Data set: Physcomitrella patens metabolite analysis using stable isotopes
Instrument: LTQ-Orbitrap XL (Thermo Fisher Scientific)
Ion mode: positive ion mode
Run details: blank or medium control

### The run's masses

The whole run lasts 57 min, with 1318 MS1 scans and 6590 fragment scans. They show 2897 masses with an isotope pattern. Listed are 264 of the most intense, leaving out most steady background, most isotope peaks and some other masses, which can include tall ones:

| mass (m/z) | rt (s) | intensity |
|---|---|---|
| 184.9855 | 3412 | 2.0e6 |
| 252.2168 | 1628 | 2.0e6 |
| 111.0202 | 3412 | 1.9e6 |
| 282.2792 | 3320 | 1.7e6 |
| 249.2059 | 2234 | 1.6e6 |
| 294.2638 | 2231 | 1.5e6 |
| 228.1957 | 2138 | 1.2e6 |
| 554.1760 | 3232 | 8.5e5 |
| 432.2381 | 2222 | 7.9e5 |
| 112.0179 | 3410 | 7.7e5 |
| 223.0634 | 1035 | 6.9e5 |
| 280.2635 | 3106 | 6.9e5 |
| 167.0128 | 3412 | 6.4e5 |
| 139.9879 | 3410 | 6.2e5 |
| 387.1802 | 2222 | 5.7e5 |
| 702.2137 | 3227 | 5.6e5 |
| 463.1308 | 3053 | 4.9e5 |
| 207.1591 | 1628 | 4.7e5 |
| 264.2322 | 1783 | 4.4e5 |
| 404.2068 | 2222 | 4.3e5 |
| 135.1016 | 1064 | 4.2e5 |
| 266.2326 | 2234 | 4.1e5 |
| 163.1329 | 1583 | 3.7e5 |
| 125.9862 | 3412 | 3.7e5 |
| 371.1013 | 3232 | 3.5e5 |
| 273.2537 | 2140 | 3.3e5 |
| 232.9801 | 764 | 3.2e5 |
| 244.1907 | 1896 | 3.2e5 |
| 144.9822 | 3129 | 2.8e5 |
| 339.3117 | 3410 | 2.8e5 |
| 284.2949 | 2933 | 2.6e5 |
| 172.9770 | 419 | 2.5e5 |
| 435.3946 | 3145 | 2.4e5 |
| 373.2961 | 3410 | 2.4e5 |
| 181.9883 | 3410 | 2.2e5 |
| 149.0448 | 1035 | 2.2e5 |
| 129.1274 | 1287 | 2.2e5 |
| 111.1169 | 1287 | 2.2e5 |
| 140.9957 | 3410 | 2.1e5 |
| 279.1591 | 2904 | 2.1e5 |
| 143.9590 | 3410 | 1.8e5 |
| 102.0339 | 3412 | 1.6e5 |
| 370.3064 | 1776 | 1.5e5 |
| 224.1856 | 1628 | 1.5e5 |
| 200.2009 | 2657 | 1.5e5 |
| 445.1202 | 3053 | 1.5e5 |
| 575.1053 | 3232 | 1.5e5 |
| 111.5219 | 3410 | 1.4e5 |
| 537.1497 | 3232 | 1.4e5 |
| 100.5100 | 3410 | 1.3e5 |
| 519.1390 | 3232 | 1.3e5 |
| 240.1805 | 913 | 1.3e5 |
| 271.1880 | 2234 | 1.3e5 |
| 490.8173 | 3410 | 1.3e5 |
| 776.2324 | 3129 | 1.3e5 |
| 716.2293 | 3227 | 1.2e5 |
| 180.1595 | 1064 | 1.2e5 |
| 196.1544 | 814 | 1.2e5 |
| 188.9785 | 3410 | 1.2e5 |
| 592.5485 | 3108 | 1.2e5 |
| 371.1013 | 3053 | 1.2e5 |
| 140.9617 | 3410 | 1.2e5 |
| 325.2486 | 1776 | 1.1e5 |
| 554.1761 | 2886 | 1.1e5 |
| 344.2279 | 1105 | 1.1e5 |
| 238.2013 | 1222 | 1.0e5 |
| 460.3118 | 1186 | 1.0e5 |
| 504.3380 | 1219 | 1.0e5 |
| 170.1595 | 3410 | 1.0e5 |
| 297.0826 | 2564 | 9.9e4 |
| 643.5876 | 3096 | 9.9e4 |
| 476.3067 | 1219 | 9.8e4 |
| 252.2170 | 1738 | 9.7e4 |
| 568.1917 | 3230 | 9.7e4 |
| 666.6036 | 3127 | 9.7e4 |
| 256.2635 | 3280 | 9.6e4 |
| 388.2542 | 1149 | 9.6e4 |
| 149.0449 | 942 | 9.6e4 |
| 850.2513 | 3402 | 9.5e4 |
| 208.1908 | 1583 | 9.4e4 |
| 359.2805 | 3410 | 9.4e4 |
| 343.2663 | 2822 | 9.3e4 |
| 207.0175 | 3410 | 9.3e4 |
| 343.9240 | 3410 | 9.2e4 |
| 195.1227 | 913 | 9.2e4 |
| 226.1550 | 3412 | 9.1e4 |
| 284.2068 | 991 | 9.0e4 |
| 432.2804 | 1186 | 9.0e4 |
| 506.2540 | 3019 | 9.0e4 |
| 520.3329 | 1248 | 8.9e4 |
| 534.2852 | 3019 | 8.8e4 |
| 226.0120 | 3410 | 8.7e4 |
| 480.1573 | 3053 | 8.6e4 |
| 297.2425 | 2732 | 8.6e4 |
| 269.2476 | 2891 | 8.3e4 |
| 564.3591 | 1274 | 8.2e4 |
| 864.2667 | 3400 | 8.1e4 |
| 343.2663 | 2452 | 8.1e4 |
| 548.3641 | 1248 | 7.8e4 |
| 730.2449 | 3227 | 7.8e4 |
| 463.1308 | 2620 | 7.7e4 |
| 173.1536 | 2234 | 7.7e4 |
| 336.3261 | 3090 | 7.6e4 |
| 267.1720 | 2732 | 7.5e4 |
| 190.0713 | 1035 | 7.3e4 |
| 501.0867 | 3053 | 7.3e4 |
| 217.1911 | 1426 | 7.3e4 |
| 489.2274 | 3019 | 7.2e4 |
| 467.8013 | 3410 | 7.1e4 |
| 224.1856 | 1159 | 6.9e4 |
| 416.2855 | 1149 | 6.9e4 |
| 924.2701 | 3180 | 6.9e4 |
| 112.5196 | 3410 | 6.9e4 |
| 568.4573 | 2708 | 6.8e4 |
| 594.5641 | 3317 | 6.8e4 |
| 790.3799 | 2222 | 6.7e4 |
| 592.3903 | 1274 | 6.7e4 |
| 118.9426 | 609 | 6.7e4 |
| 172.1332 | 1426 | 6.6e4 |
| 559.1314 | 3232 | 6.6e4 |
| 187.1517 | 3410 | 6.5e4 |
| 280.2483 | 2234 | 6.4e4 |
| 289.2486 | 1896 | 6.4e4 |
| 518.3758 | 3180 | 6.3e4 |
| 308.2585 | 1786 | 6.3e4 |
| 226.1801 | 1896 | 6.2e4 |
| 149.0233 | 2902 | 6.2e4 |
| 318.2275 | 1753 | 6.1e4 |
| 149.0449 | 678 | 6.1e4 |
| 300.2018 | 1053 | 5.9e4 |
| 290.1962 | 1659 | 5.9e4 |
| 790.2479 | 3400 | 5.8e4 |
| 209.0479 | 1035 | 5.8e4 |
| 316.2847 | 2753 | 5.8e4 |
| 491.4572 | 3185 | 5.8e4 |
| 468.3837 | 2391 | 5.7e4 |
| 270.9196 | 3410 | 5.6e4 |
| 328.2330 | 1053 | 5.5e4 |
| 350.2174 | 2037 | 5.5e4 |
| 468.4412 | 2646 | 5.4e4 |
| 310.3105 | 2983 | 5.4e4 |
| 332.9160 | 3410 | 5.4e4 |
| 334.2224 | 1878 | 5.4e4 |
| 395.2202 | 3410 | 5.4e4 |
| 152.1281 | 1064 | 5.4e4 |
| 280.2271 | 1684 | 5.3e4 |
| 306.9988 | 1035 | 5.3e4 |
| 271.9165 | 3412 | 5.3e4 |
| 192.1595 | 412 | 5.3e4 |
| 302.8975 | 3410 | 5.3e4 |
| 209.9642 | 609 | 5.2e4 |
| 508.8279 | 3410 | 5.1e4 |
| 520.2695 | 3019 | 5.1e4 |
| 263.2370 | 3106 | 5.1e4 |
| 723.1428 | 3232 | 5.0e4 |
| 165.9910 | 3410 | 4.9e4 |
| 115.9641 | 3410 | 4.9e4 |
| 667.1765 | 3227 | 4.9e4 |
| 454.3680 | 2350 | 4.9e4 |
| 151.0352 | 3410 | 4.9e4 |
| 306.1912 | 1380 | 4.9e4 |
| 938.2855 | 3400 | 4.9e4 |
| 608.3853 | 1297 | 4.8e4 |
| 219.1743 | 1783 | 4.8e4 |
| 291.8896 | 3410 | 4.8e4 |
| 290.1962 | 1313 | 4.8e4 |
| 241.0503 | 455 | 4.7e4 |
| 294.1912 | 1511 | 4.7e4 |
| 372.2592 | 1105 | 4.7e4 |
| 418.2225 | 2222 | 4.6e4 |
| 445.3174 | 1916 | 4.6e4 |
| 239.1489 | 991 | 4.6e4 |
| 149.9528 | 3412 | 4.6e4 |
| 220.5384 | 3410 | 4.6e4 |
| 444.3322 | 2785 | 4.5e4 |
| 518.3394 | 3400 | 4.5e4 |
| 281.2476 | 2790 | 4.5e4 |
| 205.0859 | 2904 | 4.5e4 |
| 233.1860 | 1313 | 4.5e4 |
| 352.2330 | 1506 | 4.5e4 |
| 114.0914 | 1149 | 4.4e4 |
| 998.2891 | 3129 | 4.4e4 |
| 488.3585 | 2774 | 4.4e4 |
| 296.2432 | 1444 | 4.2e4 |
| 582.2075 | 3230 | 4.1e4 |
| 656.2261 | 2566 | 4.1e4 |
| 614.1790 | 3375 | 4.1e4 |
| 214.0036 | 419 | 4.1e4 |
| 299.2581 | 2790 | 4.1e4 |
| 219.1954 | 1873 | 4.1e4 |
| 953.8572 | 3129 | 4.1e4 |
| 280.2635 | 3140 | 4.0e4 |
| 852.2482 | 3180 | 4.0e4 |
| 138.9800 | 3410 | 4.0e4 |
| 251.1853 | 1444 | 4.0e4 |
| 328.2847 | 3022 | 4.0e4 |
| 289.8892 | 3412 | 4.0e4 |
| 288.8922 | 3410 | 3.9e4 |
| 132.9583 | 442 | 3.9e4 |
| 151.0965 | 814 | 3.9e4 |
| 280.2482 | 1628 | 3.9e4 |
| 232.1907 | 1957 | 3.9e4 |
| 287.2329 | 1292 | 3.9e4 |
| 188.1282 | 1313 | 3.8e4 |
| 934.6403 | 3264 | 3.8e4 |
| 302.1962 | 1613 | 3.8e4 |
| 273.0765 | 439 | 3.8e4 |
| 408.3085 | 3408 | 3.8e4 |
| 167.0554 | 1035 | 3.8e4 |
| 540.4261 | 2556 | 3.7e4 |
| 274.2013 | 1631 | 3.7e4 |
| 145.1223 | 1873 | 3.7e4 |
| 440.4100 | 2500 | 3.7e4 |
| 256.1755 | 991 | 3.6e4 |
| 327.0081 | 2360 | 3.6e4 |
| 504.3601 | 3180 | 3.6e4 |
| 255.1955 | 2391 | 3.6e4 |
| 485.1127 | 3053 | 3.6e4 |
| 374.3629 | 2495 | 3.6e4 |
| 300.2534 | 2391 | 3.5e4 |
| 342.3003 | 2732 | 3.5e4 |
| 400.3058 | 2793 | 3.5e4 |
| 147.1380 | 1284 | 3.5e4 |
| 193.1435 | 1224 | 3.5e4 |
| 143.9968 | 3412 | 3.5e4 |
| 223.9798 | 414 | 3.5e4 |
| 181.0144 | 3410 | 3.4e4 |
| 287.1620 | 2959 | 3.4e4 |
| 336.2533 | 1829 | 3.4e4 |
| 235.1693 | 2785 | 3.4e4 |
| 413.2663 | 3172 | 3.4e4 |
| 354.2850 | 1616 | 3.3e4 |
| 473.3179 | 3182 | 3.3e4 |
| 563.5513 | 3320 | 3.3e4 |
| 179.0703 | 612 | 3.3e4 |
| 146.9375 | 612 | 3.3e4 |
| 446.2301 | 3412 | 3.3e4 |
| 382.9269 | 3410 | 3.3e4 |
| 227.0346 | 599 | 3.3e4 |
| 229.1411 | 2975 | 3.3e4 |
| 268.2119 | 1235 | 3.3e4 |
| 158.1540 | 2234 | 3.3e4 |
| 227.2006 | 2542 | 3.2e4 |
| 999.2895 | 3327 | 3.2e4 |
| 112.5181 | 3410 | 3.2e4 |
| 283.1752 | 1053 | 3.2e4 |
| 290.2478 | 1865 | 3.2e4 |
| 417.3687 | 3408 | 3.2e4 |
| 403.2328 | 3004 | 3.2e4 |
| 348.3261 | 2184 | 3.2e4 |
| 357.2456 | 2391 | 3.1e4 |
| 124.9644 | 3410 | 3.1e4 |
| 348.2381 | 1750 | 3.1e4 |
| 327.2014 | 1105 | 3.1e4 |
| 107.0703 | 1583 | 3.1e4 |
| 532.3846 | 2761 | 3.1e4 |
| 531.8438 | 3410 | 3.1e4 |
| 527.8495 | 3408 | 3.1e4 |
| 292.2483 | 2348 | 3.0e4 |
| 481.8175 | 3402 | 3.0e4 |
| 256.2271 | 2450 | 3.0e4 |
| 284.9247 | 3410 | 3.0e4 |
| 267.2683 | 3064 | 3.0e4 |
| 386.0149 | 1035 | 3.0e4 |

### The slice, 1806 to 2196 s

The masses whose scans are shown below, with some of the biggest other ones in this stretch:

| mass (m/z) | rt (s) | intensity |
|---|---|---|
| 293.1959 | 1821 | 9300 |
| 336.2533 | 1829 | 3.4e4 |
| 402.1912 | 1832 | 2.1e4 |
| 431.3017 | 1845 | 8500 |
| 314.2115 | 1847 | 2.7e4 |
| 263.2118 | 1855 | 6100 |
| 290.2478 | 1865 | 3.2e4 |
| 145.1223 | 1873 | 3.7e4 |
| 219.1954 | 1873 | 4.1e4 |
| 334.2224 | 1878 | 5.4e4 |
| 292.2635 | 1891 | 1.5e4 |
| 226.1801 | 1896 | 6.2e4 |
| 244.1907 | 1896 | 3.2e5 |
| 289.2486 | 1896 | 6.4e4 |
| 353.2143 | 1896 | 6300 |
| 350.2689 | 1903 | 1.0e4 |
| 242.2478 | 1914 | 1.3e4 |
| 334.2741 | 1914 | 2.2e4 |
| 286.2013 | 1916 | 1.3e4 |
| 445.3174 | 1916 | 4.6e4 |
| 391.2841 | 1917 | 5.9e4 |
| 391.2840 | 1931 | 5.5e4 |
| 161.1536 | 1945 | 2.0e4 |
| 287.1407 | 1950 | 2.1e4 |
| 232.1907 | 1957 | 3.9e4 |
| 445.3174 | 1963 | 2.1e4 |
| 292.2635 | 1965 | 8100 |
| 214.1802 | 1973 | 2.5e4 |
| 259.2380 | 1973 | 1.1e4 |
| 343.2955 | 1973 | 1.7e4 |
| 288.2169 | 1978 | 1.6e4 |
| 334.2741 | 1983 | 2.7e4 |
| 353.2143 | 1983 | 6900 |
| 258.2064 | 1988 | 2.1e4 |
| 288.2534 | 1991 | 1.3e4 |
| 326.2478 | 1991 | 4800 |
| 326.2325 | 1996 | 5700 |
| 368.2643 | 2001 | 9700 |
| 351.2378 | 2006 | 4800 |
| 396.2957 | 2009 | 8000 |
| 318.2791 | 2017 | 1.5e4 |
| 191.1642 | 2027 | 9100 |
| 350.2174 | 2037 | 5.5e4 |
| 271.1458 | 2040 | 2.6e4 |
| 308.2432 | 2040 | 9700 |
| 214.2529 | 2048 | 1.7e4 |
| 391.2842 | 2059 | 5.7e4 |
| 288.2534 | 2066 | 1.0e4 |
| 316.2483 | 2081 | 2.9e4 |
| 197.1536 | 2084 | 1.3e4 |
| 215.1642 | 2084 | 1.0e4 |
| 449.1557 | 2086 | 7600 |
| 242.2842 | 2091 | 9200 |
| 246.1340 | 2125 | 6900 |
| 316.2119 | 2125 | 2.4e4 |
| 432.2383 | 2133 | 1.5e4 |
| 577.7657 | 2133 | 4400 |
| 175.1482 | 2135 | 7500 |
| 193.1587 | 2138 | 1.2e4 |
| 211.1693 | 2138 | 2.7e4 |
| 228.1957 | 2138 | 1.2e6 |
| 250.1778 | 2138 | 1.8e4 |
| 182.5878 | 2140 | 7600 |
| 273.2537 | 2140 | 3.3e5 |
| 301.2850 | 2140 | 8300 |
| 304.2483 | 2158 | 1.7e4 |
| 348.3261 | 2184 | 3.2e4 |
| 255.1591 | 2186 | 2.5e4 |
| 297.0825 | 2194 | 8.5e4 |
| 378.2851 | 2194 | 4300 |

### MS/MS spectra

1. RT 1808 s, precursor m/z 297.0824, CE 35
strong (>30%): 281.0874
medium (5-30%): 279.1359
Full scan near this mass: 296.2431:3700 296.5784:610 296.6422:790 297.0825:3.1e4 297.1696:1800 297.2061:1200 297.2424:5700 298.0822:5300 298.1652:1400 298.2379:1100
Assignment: Reads as siloxane background ion. A better scan would help confirm this.

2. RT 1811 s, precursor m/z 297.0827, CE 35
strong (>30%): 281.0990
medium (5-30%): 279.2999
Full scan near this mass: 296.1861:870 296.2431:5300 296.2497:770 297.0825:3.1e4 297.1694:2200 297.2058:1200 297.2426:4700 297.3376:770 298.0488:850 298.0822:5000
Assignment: Reads as siloxane background ion. A better scan would help confirm this.

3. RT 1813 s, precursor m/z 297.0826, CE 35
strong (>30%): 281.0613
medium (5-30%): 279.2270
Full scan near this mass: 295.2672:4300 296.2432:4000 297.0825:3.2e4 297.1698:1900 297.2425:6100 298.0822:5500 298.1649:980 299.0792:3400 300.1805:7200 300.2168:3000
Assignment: Reads as siloxane background ion. A better scan would help confirm this.

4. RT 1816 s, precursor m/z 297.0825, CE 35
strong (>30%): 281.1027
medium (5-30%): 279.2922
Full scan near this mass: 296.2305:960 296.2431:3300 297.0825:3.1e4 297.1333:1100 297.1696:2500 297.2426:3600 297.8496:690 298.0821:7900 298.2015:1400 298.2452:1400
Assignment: Reads as siloxane background ion. A better scan would help confirm this.

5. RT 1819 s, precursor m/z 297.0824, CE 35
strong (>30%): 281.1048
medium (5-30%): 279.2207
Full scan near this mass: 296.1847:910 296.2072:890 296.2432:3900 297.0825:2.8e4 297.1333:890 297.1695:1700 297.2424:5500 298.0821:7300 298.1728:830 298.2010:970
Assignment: Reads as siloxane background ion. A better scan would help confirm this.

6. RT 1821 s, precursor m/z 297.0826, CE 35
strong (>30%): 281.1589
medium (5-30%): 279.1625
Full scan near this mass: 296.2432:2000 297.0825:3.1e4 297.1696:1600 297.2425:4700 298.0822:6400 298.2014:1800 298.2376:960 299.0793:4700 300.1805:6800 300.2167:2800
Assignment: Reads as siloxane background ion. A better scan would help confirm this.

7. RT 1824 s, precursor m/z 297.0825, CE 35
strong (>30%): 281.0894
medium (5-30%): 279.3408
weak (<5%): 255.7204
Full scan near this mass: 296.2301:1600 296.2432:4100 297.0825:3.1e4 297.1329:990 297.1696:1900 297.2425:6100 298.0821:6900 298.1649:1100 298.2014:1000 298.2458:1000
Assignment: Reads as siloxane background ion. A better scan would help confirm this.

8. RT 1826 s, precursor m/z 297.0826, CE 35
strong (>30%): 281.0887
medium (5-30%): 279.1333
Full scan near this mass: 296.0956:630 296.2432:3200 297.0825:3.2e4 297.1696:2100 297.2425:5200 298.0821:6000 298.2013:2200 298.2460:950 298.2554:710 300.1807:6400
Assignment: Reads as siloxane background ion. A better scan would help confirm this.

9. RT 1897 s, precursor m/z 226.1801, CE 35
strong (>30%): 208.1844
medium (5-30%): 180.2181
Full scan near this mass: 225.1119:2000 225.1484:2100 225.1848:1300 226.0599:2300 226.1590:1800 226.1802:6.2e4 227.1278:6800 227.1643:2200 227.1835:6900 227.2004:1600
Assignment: Ion formula C13H24NO2+; adduct and structure open. Another ion of the same compound would help confirm this. Much of the strong signal is not assigned to this ion.

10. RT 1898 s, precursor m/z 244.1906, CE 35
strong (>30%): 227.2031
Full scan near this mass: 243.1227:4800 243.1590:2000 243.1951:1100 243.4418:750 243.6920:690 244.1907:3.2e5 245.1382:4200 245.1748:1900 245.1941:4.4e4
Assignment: Ion formula C13H26NO3+; adduct and structure open. A better scan would help confirm this. Much of the strong signal is not assigned to this ion.

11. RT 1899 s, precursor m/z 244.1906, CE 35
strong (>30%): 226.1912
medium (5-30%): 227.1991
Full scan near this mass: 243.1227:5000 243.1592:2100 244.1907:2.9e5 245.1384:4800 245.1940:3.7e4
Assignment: Ion formula C13H26NO3+; adduct and structure open. A better scan would help confirm this. Much of the strong signal is not assigned to this ion.

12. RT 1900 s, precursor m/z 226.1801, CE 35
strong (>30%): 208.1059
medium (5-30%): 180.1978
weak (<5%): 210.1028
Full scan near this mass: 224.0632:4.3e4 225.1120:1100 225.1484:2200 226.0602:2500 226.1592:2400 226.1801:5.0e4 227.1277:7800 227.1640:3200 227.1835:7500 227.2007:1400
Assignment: Ion formula C13H24NO2+; adduct and structure open. Another ion of the same compound would help confirm this. Much of the strong signal is not assigned to this ion.

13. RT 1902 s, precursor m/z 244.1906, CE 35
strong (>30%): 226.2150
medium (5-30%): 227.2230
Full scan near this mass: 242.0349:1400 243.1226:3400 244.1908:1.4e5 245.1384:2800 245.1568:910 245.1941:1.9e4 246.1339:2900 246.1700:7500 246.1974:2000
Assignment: Ion formula C13H26NO3+; adduct and structure open. A better scan would help confirm this. Much of the strong signal is not assigned to this ion.

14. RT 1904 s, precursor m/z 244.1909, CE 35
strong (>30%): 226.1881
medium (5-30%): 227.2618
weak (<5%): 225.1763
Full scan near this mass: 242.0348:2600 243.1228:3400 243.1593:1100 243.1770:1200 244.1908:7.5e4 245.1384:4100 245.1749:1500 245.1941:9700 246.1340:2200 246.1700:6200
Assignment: Tentative composition C13H26NO3+. A better scan would help confirm this. Much of the strong signal is not assigned to this ion.

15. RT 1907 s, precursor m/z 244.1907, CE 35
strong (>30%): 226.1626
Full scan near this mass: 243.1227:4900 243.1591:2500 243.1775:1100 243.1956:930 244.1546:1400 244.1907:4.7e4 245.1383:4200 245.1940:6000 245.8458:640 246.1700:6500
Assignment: Tentative composition C13H26NO3+. A better scan would help confirm this. Much of the strong signal is not assigned to this ion.

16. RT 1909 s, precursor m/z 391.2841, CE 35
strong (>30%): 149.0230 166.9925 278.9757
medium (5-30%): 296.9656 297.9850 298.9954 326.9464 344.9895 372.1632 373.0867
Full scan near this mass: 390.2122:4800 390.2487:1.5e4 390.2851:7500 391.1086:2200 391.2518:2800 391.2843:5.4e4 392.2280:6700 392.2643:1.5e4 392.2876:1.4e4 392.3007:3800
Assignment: Tentative composition C24H39O4+. Much of the strong signal is not assigned to this ion.

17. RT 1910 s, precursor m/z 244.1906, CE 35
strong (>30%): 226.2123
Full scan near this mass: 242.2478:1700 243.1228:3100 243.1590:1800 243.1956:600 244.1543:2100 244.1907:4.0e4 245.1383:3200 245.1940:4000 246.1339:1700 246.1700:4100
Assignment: Tentative composition C13H26NO3+. A better scan would help confirm this. Much of the strong signal is not assigned to this ion.

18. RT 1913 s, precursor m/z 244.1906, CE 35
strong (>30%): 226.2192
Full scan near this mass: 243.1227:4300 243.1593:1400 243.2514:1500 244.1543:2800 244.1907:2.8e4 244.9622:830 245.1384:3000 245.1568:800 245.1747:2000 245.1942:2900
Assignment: Tentative composition C13H26NO3+. A better scan would help confirm this. Much of the strong signal is not assigned to this ion.

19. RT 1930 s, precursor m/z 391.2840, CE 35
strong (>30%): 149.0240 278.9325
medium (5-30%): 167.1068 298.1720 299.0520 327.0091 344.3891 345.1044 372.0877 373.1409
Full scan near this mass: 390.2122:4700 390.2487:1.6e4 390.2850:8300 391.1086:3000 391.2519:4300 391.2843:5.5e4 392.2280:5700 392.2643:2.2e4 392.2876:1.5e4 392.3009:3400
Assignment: Tentative composition C24H39O4+.
Annotated peaks:
  167.1068 = C10H15O2+
  149.0240 = C8H5O3+

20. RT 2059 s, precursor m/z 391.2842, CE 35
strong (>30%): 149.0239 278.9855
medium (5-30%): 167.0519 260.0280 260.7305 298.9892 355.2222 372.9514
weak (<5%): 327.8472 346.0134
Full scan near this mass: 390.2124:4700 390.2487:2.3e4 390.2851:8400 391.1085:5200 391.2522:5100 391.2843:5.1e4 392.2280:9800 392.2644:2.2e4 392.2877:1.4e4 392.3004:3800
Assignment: Tentative composition C24H39O4+.
Annotated peaks:
  149.0239 = C8H5O3+

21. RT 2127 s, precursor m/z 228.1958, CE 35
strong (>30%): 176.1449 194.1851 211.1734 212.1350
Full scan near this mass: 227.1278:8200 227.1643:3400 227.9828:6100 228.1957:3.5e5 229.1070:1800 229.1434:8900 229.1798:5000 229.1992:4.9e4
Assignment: Tentative composition C13H26NO2+. A better scan would help confirm this. Much of the strong signal is not assigned to this ion.

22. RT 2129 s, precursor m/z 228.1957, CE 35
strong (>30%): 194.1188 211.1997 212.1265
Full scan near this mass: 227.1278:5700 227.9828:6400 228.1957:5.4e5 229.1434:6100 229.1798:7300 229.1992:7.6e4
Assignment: Tentative composition C13H26NO2+. A better scan would help confirm this. Much of the strong signal is not assigned to this ion.

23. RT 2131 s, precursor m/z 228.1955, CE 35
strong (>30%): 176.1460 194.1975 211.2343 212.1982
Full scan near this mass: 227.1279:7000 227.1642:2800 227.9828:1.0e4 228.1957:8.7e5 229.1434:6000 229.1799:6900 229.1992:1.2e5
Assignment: Tentative composition C13H26NO2+. A better scan would help confirm this. Much of the strong signal is not assigned to this ion.

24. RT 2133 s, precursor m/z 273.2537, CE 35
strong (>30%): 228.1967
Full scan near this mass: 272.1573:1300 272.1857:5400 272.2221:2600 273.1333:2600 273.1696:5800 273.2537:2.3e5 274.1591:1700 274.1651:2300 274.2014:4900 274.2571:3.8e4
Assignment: Tentative composition C15H33N2O2+.
Annotated peaks:
  228.1967 = C13H26NO2+ loss of C2H7N

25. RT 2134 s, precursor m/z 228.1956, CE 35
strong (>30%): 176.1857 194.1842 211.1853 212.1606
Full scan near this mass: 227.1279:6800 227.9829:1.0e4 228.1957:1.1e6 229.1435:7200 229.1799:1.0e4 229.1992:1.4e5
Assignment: Tentative composition C13H26NO2+. A better scan would help confirm this. Much of the strong signal is not assigned to this ion.

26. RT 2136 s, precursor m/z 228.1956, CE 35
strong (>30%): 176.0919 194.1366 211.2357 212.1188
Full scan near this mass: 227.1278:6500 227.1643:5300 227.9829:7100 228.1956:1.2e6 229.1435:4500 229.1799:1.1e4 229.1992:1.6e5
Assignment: Tentative composition C13H26NO2+. A better scan would help confirm this. Much of the strong signal is not assigned to this ion.

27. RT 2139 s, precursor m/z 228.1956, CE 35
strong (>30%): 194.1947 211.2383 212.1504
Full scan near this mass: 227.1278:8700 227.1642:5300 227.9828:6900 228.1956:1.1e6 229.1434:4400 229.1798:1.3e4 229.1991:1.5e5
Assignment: Tentative composition C13H26NO2+. A better scan would help confirm this. Much of the strong signal is not assigned to this ion.

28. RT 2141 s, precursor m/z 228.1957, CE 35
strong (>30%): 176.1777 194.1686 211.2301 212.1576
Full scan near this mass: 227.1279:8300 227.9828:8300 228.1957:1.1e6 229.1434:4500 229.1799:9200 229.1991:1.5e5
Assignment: Tentative composition C13H26NO2+. A better scan would help confirm this. Much of the strong signal is not assigned to this ion.

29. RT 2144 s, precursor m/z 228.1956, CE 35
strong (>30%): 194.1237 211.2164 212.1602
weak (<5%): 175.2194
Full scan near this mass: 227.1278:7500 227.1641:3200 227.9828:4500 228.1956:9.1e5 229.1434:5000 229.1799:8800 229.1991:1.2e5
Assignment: Tentative composition C13H26NO2+. A better scan would help confirm this. Much of the strong signal is not assigned to this ion.

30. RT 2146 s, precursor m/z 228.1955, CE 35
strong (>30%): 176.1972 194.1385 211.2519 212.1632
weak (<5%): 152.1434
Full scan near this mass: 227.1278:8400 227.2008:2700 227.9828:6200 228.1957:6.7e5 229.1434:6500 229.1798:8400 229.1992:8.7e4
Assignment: Tentative composition C13H26NO2+. A better scan would help confirm this. Much of the strong signal is not assigned to this ion.

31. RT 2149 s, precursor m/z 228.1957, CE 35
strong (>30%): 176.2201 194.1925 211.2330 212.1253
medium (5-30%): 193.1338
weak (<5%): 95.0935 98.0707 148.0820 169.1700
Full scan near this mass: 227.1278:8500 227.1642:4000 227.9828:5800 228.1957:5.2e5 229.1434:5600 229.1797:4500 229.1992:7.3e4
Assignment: Tentative composition C13H26NO2+. Much of the strong signal is not assigned to this ion.

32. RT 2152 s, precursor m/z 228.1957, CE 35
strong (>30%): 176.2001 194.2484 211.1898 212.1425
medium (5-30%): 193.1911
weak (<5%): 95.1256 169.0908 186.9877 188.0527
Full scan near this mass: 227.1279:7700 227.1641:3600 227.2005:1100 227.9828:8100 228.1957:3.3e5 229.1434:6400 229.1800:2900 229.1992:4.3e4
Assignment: Tentative composition C13H26NO2+. A better scan would help confirm this. Much of the strong signal is not assigned to this ion.

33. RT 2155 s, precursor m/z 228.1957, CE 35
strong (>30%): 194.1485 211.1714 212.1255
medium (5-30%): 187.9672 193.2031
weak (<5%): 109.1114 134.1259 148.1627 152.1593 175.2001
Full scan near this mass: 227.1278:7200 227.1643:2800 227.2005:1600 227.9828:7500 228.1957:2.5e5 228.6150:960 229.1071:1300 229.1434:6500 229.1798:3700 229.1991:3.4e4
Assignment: Tentative composition C13H26NO2+. A better scan would help confirm this. Much of the strong signal is not assigned to this ion.

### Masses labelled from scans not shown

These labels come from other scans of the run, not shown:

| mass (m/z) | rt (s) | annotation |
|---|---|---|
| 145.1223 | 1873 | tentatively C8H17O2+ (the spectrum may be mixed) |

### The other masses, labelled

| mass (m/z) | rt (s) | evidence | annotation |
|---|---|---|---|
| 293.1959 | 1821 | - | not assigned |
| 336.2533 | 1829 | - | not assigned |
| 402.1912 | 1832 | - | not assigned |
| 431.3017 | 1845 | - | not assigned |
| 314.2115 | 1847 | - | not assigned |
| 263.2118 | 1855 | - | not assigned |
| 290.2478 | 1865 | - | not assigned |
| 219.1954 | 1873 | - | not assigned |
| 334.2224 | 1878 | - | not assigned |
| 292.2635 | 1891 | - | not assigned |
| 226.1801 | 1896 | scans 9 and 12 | probably C13H24NO2+ (the spectrum may be mixed) |
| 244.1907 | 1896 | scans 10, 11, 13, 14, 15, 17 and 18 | probably C13H26NO3+ (the spectrum may be mixed) |
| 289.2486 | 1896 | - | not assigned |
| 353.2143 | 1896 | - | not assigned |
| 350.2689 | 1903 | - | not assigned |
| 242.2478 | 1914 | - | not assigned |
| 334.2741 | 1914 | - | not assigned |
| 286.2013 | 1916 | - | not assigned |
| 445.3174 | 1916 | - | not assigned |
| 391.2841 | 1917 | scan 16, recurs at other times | tentatively C24H39O4+ (the spectrum may be mixed) (perhaps background, or a peak's tail) |
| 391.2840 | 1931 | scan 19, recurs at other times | tentatively C24H39O4+ (perhaps background, or a peak's tail) |
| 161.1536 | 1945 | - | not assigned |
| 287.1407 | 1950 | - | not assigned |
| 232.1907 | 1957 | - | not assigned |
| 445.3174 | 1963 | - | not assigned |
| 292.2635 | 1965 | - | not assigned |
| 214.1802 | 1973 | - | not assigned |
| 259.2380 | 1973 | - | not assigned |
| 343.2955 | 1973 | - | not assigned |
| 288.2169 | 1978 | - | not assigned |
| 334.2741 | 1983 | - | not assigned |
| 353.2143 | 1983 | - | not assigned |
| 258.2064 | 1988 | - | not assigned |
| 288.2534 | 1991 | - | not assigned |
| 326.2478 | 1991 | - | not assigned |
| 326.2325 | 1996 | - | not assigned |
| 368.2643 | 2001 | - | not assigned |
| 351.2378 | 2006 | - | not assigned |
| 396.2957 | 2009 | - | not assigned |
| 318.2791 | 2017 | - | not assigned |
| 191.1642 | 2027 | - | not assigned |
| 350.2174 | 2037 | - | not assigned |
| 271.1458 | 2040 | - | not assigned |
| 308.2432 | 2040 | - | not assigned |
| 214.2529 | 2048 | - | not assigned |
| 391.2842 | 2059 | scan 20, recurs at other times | tentatively C24H39O4+ (perhaps background, or a peak's tail) |
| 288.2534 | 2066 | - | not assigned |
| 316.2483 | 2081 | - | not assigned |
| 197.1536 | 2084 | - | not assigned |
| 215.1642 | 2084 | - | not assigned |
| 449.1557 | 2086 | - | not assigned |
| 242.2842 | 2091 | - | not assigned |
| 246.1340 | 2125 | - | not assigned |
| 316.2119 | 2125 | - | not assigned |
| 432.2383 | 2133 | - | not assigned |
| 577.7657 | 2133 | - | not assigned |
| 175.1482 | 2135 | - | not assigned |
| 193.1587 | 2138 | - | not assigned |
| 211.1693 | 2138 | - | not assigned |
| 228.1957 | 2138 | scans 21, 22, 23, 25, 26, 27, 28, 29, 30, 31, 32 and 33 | tentatively C13H26NO2+ (the spectrum may be mixed) |
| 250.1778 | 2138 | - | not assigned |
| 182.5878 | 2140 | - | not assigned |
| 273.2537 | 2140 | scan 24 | tentatively C15H33N2O2+ |
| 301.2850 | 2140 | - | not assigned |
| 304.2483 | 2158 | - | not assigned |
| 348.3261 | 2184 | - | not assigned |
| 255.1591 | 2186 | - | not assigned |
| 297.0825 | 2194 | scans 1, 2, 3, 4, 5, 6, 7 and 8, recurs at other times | probably a siloxane background ion (perhaps background, or a peak's tail) |
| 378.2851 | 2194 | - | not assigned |